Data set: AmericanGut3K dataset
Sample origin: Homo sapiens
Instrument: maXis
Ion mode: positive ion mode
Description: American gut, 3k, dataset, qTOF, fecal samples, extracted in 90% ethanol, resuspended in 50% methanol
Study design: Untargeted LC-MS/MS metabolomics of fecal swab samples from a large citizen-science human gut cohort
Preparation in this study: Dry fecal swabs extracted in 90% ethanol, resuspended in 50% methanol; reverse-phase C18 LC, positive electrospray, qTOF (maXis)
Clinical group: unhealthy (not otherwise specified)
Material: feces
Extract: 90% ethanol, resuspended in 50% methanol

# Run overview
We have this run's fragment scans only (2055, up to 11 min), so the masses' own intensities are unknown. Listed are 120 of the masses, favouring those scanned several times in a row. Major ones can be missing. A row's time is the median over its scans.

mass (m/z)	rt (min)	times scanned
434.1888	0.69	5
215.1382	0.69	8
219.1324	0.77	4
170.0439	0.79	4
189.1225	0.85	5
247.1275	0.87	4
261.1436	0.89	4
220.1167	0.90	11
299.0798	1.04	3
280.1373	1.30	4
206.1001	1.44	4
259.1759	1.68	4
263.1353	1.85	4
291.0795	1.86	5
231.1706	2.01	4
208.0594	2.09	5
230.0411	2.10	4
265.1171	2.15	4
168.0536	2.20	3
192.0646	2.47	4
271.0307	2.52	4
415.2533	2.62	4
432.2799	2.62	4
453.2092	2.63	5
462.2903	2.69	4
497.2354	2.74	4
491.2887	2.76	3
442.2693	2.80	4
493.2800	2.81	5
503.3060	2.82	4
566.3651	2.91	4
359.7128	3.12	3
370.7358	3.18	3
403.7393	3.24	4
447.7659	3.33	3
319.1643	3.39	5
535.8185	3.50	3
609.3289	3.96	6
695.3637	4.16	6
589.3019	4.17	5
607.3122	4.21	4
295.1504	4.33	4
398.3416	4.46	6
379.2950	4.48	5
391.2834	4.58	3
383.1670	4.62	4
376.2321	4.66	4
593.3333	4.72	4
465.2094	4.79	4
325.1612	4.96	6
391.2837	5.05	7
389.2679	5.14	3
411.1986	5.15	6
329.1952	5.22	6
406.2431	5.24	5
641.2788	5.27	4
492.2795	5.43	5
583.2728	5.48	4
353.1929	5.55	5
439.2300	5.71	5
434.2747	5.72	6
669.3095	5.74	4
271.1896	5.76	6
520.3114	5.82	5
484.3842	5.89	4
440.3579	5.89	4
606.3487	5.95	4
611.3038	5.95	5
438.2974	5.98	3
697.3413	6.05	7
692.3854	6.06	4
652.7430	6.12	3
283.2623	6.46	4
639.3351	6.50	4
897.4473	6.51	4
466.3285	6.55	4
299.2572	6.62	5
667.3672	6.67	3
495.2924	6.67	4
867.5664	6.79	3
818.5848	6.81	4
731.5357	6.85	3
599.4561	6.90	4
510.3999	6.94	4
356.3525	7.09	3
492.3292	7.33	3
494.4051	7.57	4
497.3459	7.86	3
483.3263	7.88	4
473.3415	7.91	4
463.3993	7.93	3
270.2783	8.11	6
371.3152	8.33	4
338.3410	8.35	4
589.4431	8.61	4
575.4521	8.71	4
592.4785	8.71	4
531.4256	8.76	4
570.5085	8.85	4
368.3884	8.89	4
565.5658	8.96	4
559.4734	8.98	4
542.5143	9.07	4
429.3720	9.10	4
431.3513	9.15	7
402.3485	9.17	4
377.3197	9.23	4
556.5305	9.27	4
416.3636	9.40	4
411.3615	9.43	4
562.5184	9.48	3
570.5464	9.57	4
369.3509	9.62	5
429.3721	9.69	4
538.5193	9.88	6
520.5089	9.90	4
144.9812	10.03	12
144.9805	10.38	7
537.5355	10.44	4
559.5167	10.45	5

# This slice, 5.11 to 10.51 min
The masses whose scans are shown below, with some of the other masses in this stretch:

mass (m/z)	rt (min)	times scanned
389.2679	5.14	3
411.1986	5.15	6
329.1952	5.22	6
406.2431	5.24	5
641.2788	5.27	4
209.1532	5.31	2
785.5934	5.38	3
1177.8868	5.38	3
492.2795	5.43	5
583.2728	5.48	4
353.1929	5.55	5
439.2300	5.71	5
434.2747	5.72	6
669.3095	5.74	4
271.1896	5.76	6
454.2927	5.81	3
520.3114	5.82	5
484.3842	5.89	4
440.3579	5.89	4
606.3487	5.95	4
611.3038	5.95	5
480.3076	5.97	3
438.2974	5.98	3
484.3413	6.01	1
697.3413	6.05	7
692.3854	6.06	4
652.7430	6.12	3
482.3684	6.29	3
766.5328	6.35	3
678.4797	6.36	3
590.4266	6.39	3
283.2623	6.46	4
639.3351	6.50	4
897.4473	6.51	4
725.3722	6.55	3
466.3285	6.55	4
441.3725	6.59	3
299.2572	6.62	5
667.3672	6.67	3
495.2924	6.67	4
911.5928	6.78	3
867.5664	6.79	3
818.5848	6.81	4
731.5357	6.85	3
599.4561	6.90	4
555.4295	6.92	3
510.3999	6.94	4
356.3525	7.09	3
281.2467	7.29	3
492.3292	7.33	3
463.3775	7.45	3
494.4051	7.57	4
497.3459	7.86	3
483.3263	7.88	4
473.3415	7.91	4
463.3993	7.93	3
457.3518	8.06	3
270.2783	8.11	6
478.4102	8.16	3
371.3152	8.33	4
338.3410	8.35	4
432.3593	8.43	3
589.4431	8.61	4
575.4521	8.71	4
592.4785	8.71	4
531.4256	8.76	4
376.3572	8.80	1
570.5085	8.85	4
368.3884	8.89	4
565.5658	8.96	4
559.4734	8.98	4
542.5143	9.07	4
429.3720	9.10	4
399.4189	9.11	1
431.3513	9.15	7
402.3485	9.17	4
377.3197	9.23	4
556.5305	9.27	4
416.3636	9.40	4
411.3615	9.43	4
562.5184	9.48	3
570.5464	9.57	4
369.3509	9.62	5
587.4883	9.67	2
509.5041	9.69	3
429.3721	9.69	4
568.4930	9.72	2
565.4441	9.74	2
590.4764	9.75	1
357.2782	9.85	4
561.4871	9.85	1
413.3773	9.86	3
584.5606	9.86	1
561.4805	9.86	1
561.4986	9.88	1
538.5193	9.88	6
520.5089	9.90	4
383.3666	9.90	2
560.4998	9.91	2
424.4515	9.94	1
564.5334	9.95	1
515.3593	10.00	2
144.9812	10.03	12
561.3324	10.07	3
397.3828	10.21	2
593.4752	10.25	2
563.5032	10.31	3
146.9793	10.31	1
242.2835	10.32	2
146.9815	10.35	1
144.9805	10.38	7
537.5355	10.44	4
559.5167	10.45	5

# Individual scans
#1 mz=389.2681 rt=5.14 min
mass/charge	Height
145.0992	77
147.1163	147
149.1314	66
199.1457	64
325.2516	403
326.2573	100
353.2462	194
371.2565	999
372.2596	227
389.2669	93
Ion formula C24H37O4+; adduct and structure open. Confidence 1.00. Likely class: Steroids and steroid derivatives.
Fragment ions:
145.0992: C11H13+
147.1163: C11H15+
149.1314: C11H17+
199.1457: C15H19+
325.2516: C23H33O+ (CH2O2 + H2O lost)
353.2462: C24H33O2+ (2 H2O lost)
371.2565: C24H35O3+ (H2O lost)
389.2669: C24H37O4+ (precursor)

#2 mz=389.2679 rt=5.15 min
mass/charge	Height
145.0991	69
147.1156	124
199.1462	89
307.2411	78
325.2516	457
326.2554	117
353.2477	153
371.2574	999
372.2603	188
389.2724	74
Ion formula C24H37O4+; adduct and structure open. Confidence 1.00. Likely class: Steroids and steroid derivatives.
Fragment ions:
147.1156: C11H15+
199.1462: C15H19+
307.2411: C23H31+
325.2516: C23H33O+ (CH2O2 + H2O lost)
353.2477: C24H33O2+ (2 H2O lost)
371.2574: C24H35O3+ (H2O lost)

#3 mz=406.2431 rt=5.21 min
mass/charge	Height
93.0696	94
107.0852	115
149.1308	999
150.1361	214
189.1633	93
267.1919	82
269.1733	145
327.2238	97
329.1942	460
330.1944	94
C19H36NO8+; most likely C19H32O8 as [M+NH4]+. No structure assigned. Confidence 0.95. Likely class: Carboxylic acids and derivatives.
Fragment ions:
93.0696: C7H9+
107.0852: C8H11+
149.1308: C11H17+
189.1633: C14H21+
269.1733: C15H25O4+
329.1942: C17H29O6+ (C2H7NO2 lost)

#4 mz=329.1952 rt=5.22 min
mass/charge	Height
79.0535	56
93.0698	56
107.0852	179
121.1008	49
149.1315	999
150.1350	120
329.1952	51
C17H29O6+; most likely C17H28O6 as [M+H]+. No structure assigned. Confidence 0.90. Likely class: Carboxylic acids and derivatives.
Fragment ions:
79.0535: C6H7+
93.0698: C7H9+
107.0852: C8H11+
121.1008: C9H13+
149.1315: C11H17+
329.1952: C17H29O6+ (precursor)

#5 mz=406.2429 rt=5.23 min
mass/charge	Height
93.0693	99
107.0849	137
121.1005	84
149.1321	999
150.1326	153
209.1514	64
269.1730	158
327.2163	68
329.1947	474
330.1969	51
C19H36NO8+; most likely C19H32O8 as [M+NH4]+. No structure assigned. Confidence 0.97.
Fragment ions:
93.0693: C7H9+
107.0849: C8H11+
121.1005: C9H13+
149.1321: C11H17+
209.1514: C13H21O2+
269.1730: C15H25O4+
327.2163: C18H31O5+ (CH5NO3 lost)
329.1947: C17H29O6+ (C2H7NO2 lost)

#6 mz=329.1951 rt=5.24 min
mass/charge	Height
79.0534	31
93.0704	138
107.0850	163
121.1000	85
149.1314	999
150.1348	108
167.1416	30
C17H29O6+; most likely C17H28O6 as [M+H]+. No structure assigned. Confidence 0.90. Likely class: Carboxylic acids and derivatives.
Fragment ions:
93.0704: C7H9+
107.0850: C8H11+
121.1000: C9H13+
149.1314: C11H17+

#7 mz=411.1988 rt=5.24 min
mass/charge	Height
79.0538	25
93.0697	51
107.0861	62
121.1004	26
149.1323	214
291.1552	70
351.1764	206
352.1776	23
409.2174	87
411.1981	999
C19H32NaO8+; most likely C19H32O8 as [M+Na]+. No structure assigned. Confidence 0.97.
Fragment ions:
79.0538: C6H7+
93.0697: C7H9+
107.0861: C8H11+
121.1004: C9H13+
149.1323: C11H17+
291.1552: C15H24NaO4+
351.1764: C17H28NaO6+ (C2H4O2 lost)
411.1981: C19H32NaO8+ (precursor)

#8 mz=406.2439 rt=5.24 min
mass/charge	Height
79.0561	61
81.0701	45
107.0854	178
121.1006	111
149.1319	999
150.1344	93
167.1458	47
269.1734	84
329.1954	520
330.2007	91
C19H36NO8+; most likely C19H32O8 as [M+NH4]+. No structure assigned. Confidence 0.97. Likely class: Carboxylic acids and derivatives.
Fragment ions:
81.0701: C6H9+
107.0854: C8H11+
121.1006: C9H13+
149.1319: C11H17+
269.1734: C15H25O4+
329.1954: C17H29O6+ (C2H7NO2 lost)

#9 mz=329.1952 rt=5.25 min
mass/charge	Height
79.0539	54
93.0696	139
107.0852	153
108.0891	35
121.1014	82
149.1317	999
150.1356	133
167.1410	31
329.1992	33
C17H29O6+; most likely C17H28O6 as [M+H]+. No structure assigned. Confidence 0.90. Likely class: Carboxylic acids and derivatives.
Fragment ions:
79.0539: C6H7+
93.0696: C7H9+
107.0852: C8H11+
121.1014: C9H13+
149.1317: C11H17+

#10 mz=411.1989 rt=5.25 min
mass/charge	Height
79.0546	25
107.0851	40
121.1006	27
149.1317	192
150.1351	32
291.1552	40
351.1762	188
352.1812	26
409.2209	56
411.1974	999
C19H32NaO8+; most likely C19H32O8 as [M+Na]+. No structure assigned. Confidence 0.96.
Fragment ions:
79.0546: C6H7+
107.0851: C8H11+
121.1006: C9H13+
149.1317: C11H17+
291.1552: C15H24NaO4+
351.1762: C17H28NaO6+ (C2H4O2 lost)
411.1974: C19H32NaO8+ (precursor)

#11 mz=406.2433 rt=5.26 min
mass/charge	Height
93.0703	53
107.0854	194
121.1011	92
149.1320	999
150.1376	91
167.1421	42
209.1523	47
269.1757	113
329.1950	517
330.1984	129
C19H36NO8+; most likely C19H32O8 as [M+NH4]+. No structure assigned. Confidence 0.96. Likely class: Carboxylic acids and derivatives.
Fragment ions:
93.0703: C7H9+
107.0854: C8H11+
121.1011: C9H13+
149.1320: C11H17+
167.1421: C11H19O+
209.1523: C13H21O2+
269.1757: C18H23NO+•
329.1950: C17H29O6+ (C2H7NO2 lost)

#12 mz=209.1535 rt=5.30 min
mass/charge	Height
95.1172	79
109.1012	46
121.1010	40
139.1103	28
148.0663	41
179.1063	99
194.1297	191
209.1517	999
Ion formula C13H21O2+; adduct and structure open. Confidence 0.95.
Possible structures for C13H20O2 [M+H]+ (probability):
2,6-ditert-butylpyran-4-one, CC(C)(C)c1cc(=O)cc(C(C)(C)C)o1: 0.09
3,4,5,6-tetraethylpyran-2-one, CCc1oc(=O)c(CC)c(CC)c1CC: 0.04
none of these: 0.87
Fragment ions:
109.1012: C8H13+
121.1010: C9H13+ (C4H8O2 lost)
139.1103: C9H15O+ (C4H6O lost)
179.1063: C11H15O2+ (C2H6 lost)
194.1297: C12H18O2+•
209.1517: C13H21O2+ (precursor)

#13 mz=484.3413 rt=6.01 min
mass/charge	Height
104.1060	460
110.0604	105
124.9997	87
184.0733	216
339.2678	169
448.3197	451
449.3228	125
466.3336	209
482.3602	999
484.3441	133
C30H46NO4+; most likely C30H45NO4 as [M+H]+. No structure assigned. Confidence 0.92. Likely class: Steroids and steroid derivatives.
Fragment ions:
104.1060: C5H14NO+
110.0604: C6H8NO+
339.2678: C24H35O+
448.3197: C30H42NO2+ (2 H2O lost)
484.3441: C30H46NO4+ (precursor)

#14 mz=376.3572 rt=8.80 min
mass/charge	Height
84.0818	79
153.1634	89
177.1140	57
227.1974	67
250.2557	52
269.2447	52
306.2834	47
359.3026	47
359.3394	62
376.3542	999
Tentative composition C25H46NO+.

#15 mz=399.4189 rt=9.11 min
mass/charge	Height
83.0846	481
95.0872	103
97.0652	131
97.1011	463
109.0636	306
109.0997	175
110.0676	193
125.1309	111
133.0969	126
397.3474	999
Ion formula C26H55O2+; adduct and structure open. A better scan would help confirm this.

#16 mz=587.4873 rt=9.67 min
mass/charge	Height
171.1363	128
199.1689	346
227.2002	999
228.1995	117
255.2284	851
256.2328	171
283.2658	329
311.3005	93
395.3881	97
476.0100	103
Tentative composition C34H67O7+. A better scan would help confirm this.

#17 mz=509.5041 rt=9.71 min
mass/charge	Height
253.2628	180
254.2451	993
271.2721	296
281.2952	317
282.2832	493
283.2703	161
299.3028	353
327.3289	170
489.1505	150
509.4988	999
Tentative composition C32H65N2O2+. A better scan would help confirm this. Confidence 0.79.
Fragment ions:
253.2628: C16H33N2+
254.2451: C16H32NO+
271.2721: C16H35N2O+
281.2952: C18H37N2+
299.3028: C18H39N2O+
509.4988: C32H65N2O2+ (precursor)

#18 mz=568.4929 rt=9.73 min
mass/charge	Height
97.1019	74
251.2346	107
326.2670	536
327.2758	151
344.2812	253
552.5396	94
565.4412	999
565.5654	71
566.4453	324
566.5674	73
Ion formula C34H66NO5+; adduct and structure open.

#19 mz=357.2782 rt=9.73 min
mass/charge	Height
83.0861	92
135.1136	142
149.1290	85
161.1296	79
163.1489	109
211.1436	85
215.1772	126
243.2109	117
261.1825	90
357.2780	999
Ion formula C24H37O2+; adduct and structure open.

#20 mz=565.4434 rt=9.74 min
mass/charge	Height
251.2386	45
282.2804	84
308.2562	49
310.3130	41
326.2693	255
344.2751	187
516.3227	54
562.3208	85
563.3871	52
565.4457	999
Tentative composition C32H62NaO6+. This ion alone may not settle the call.

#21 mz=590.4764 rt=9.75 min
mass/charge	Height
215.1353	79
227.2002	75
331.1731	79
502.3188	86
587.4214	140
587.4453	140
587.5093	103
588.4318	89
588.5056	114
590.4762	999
Ion formula C34H65NNaO5+; adduct and structure open. This ion alone may not settle the call.

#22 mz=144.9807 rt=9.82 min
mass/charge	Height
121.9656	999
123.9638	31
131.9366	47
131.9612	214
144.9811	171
Likely inorganic or metal-containing ion. Confidence 0.80.

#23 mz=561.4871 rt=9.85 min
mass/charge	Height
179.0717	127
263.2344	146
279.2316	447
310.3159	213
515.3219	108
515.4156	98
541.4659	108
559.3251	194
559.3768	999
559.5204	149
Tentative composition C36H65O4+.

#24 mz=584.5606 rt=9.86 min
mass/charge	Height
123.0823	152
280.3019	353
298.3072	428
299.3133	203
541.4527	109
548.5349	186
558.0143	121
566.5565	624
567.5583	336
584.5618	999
Tentative composition C36H74NO4+.

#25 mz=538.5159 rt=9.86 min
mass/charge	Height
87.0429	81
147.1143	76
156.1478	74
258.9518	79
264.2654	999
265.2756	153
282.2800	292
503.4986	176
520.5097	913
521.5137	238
Fragments are those of a ceramide. Mass fits Cer 18:1;O2/16:0, C34H67NO3, as [M+H]+.
Fragment ions:
87.0429: C4H7O2+
264.2654: C18H34N+
520.5097: C34H66NO2+ (H2O lost)

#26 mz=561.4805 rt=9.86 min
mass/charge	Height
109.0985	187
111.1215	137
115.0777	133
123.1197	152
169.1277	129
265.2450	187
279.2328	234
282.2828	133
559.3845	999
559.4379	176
Tentative composition C34H66NaO4+. This ion alone may not settle the call.

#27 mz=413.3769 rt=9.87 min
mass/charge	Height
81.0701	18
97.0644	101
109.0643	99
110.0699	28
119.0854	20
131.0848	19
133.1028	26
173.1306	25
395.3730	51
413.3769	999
Tentative composition C29H49O+. Confidence 0.87. Likely class: Steroids and steroid derivatives.
Possible structures for C29H48O [M+H]+ (probability):
CCC1CC2=CC(=O)CCC2(C)C2CCC3(C)C(C(C)CCCC(C)C)CCC3C12: 0.08
CC(C)CCCC(C)C1CCC2C3C(CCC12C)C1(C)CCC(=O)C=C1CC3(C)C: 0.07
none of these: 0.85
Fragment ions:
81.0701: C6H9+
97.0644: C6H9O+
109.0643: C7H9O+
119.0854: C9H11+
131.0848: C10H11+
173.1306: C13H17+
413.3769: C29H49O+ (precursor)

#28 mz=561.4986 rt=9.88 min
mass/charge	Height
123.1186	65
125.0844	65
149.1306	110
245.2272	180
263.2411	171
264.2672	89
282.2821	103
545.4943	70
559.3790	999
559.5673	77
Tentative composition C33H66N2NaO3+. This ion alone may not settle the call.

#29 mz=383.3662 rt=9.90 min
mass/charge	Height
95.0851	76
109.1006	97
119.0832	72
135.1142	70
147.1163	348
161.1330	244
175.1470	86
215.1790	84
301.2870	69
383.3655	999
Tentatively Campesterol, CC(C)C(C)CCC(C)C1CCC2C3CC=C4CC(O)CCC4(C)C3CCC12C or a related isomer (C28H48O, [M+H-H2O]+). Confidence 0.51.
Possible structures (probability):
Campesterol, CC(C)C(C)CCC(C)C1CCC2C3CC=C4CC(O)CCC4(C)C3CCC12C as [M+H-H2O]+: 0.17
C=C1CCC2(C)C(=CCC3C2CCC2(C)C(C(C)CCCC(C)C)CCC32)C1 as [M+H]+: 0.06
6alpha-hydroxycampestanol, CC(C)C(C)CCC(C)C1CCC2C3CC(O)C4CC(O)CCC4(C)C3CCC12C as [M+H-2H2O]+: 0.05
none of these: 0.72
Fragment ions:
95.0851: C7H11+
109.1006: C8H13+
147.1163: C11H15+
175.1470: C13H19+
215.1790: C16H23+
301.2870: C22H37+ (C6H10 lost)
383.3655: C28H47+ (precursor)

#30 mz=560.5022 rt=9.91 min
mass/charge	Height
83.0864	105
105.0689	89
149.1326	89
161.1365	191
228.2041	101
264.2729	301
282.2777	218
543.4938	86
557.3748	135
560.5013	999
Comes out with scan 25, and the two masses fit one molecule, C34H67NO3, as [M+H]+ there and [M+Na]+ here. The ion is then C34H67NNaO3+.

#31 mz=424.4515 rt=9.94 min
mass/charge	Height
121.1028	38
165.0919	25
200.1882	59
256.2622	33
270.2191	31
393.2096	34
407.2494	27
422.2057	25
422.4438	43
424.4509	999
Tentative composition C28H58NO+. A better scan would help confirm this.

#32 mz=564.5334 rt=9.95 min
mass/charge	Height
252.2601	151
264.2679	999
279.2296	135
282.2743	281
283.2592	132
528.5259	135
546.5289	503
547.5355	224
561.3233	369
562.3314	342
C36H70NO3+; most likely C36H69NO3 as [M+H]+. No structure assigned.

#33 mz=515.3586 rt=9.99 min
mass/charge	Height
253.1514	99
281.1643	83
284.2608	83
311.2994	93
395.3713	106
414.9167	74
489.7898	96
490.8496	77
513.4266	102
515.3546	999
Tentative composition C28H51O8+. A better scan would help confirm this.

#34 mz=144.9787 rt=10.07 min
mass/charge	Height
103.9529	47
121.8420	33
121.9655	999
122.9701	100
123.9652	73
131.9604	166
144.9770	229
Likely inorganic or metal-containing ion. A better scan would help confirm this. Confidence 0.59.

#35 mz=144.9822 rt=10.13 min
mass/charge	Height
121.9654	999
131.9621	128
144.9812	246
Tentative composition C5H2N2NaS+. A better scan would help confirm this. Some main peaks are unassigned, so the spectrum may be mixed.

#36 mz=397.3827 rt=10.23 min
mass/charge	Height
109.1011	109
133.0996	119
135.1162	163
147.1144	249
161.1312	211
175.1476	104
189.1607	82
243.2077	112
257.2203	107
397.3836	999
Ion formula C29H49+; adduct and structure open.

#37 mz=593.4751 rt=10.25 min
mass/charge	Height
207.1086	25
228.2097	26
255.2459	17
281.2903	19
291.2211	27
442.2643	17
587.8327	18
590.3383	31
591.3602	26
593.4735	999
Tentative composition C36H65O6+. A better scan would help confirm this.

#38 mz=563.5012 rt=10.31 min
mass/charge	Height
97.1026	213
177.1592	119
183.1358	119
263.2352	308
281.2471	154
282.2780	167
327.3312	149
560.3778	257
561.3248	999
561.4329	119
Tentative composition C36H67O4+. Some main peaks are unassigned, so the spectrum may be mixed.

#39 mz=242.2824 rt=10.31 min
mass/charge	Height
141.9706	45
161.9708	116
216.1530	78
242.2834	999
Tentative composition C16H36N+.

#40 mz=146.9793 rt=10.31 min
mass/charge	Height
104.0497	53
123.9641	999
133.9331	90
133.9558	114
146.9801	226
Likely inorganic or metal-containing ion. Confidence 0.80.

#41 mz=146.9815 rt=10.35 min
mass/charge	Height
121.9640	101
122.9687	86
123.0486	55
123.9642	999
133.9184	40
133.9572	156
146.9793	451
Likely inorganic or metal-containing ion. Confidence 0.80.

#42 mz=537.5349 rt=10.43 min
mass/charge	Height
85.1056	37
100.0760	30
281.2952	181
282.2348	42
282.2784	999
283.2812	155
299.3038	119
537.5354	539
Tentatively N-[2-(hexadecanoylamino)ethyl]hexadecanamide, CCCCCCCCCCCCCCCC(=O)NCCNC(=O)CCCCCCCCCCCCCCC or a related isomer (C34H68N2O2, [M+H]+). Confidence 0.65. Likely class: Fatty Acyls.
Fragment ions:
281.2952: C18H37N2+
282.2784: C18H36NO+
299.3038: C18H39N2O+
537.5354: C34H69N2O2+ (precursor)

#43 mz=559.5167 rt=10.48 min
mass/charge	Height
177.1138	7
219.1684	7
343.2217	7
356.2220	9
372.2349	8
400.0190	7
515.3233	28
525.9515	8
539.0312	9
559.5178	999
Appears at about the same time as scan 42, and together they fit one molecule, C34H68N2O2, as [M+H]+ there and [M+Na]+ here. So this ion is probably C34H68N2NaO2+.

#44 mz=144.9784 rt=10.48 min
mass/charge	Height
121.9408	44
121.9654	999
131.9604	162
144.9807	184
Likely inorganic or metal-containing ion. Confidence 0.80.

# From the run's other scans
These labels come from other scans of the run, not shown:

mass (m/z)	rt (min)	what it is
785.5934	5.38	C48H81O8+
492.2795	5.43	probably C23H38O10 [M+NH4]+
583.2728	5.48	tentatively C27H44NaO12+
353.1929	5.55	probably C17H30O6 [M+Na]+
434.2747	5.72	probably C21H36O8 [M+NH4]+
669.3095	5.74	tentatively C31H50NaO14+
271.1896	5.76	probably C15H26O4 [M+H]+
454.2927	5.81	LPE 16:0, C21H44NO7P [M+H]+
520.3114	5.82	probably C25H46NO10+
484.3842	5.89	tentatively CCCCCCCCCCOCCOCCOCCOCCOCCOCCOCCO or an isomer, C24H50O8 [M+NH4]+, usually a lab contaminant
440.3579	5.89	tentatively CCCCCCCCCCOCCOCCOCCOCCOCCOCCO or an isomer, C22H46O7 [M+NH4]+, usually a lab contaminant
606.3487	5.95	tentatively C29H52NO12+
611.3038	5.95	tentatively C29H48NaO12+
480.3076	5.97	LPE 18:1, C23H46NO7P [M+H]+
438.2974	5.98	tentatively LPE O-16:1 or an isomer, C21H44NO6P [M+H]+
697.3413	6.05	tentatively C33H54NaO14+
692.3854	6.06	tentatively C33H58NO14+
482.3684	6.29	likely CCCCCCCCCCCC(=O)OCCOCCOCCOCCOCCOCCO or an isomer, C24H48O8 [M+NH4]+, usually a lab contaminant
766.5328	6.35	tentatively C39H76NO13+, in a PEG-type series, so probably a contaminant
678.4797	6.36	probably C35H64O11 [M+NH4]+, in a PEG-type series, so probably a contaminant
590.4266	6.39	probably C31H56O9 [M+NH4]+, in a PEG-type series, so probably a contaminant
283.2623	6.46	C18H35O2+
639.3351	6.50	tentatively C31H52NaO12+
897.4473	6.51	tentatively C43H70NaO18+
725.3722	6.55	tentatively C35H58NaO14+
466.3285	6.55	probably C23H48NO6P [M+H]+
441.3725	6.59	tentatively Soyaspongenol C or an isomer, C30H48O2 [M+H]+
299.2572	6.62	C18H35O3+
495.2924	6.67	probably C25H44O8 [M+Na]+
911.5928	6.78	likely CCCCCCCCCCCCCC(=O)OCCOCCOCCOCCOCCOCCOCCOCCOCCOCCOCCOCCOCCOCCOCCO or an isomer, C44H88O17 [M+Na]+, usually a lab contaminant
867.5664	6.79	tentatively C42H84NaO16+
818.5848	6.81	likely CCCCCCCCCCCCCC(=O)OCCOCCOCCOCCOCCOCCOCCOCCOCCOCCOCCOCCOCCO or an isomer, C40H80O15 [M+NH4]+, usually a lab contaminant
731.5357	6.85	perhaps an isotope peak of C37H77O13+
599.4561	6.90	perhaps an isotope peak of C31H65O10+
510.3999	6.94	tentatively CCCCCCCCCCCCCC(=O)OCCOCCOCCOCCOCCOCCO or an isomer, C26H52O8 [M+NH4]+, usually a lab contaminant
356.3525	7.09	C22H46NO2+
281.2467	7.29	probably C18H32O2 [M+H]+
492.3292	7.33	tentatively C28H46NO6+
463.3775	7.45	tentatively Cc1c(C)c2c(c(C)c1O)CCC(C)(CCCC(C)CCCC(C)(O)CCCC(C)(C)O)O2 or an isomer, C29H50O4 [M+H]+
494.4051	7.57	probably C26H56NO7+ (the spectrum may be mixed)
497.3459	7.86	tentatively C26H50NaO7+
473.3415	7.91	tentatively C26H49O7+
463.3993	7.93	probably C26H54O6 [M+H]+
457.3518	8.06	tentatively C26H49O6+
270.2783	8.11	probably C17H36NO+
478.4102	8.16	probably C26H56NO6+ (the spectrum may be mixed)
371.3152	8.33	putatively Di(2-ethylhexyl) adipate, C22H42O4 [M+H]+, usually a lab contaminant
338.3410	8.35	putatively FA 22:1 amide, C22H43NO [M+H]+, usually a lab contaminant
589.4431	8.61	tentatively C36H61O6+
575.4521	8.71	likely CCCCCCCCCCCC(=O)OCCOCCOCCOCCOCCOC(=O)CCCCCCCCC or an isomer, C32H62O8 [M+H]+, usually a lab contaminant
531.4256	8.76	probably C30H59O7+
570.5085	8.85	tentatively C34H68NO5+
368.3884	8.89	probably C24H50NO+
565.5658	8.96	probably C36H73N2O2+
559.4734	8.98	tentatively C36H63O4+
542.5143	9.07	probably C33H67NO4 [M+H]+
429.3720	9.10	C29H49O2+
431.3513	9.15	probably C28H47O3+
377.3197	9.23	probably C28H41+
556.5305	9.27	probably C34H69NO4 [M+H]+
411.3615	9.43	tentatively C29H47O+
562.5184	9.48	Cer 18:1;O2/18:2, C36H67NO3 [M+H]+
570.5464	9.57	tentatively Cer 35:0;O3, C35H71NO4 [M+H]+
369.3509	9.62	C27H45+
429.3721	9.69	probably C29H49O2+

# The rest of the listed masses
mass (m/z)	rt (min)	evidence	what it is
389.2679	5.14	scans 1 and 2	C24H37O4+
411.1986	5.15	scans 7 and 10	probably C19H32O8 [M+Na]+
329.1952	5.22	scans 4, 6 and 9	probably C17H28O6 [M+H]+
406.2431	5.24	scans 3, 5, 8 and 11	probably C19H32O8 [M+NH4]+
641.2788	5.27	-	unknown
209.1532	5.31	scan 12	C13H21O2+
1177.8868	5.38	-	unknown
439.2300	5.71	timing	probably [M+Na]+ of the molecule that gives 434.2747 (C21H36O8)
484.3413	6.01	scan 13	probably C30H45NO4 [M+H]+
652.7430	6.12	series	likely a PEG-type polymer or detergent, one of a series 44.026 Da apart in neutral mass
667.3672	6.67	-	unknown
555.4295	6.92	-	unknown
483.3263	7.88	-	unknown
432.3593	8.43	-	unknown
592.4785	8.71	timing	probably [M+NH4]+ of the molecule that gives 575.4521 (C32H62O8), usually a lab contaminant
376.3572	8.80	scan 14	tentatively C25H46NO+
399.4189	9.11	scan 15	probably C26H55O2+
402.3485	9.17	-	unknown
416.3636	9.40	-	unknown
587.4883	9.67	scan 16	tentatively C34H67O7+
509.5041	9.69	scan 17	tentatively C32H65N2O2+
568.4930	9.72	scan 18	probably C34H66NO5+
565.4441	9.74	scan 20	tentatively C32H62NaO6+
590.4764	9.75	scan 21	probably C34H65NNaO5+
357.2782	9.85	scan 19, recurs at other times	probably C24H37O2+ (perhaps background, or a peak's tail)
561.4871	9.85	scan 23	tentatively C36H65O4+
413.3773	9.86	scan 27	tentatively C29H49O+
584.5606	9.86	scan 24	tentatively C36H74NO4+
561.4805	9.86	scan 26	tentatively C34H66NaO4+
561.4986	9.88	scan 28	tentatively C33H66N2NaO3+
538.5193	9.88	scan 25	Cer 18:1;O2/16:0, C34H67NO3 [M+H]+
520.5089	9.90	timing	probably [M+H-H2O]+ of the molecule that gives 538.5193 (Cer 18:1;O2/16:0)
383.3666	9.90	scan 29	tentatively Campesterol or an isomer, C28H48O [M+H-H2O]+
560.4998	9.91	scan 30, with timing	probably [M+Na]+ of the molecule that gives 538.5193 (Cer 18:1;O2/16:0)
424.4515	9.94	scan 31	tentatively C28H58NO+
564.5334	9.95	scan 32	probably C36H69NO3 [M+H]+
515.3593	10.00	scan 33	tentatively C28H51O8+
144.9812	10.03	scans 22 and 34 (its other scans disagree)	probably an inorganic or metal-containing ion
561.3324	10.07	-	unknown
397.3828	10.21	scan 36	probably C29H49+
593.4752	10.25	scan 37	tentatively C36H65O6+
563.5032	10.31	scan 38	tentatively C36H67O4+ (the spectrum may be mixed)
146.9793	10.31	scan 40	probably an inorganic or metal-containing ion
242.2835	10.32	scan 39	tentatively C16H36N+
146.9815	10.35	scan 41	probably an inorganic or metal-containing ion
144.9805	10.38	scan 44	probably an inorganic or metal-containing ion
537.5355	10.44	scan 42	tentatively N-[2-(hexadecanoylamino)ethyl]hexadecanamide or an isomer, C34H68N2O2 [M+H]+, usually a lab contaminant
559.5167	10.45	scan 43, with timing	probably [M+Na]+ of the molecule that gives 537.5355 (tentatively N-[2-(hexadecanoylamino)ethyl]hexadecanamide or an isomer), usually a lab contaminant

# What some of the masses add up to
- At 5.72 min, 2 masses probably come from one molecule, C21H36O8: 434.2747 [M+NH4]+ and 439.2300 [M+Na]+.
- At 8.71 min, 2 masses probably come from one molecule, likely CCCCCCCCCCCC(=O)OCCOCCOCCOCCOCCOC(=O)CCCCCCCCC or an isomer (C32H62O8), usually a lab contaminant: 575.4521 [M+H]+ and 592.4785 [M+NH4]+.
- At 9.88 min, 3 masses probably come from one molecule, Cer 18:1;O2/16:0 (C34H67NO3): 538.5193 [M+H]+, 560.4998 [M+Na]+ and 520.5089 [M+H-H2O]+.
- At 10.44 min, 2 masses probably come from one molecule, tentatively N-[2-(hexadecanoylamino)ethyl]hexadecanamide or an isomer (C34H68N2O2), usually a lab contaminant: 537.5355 [M+H]+ and 559.5167 [M+Na]+.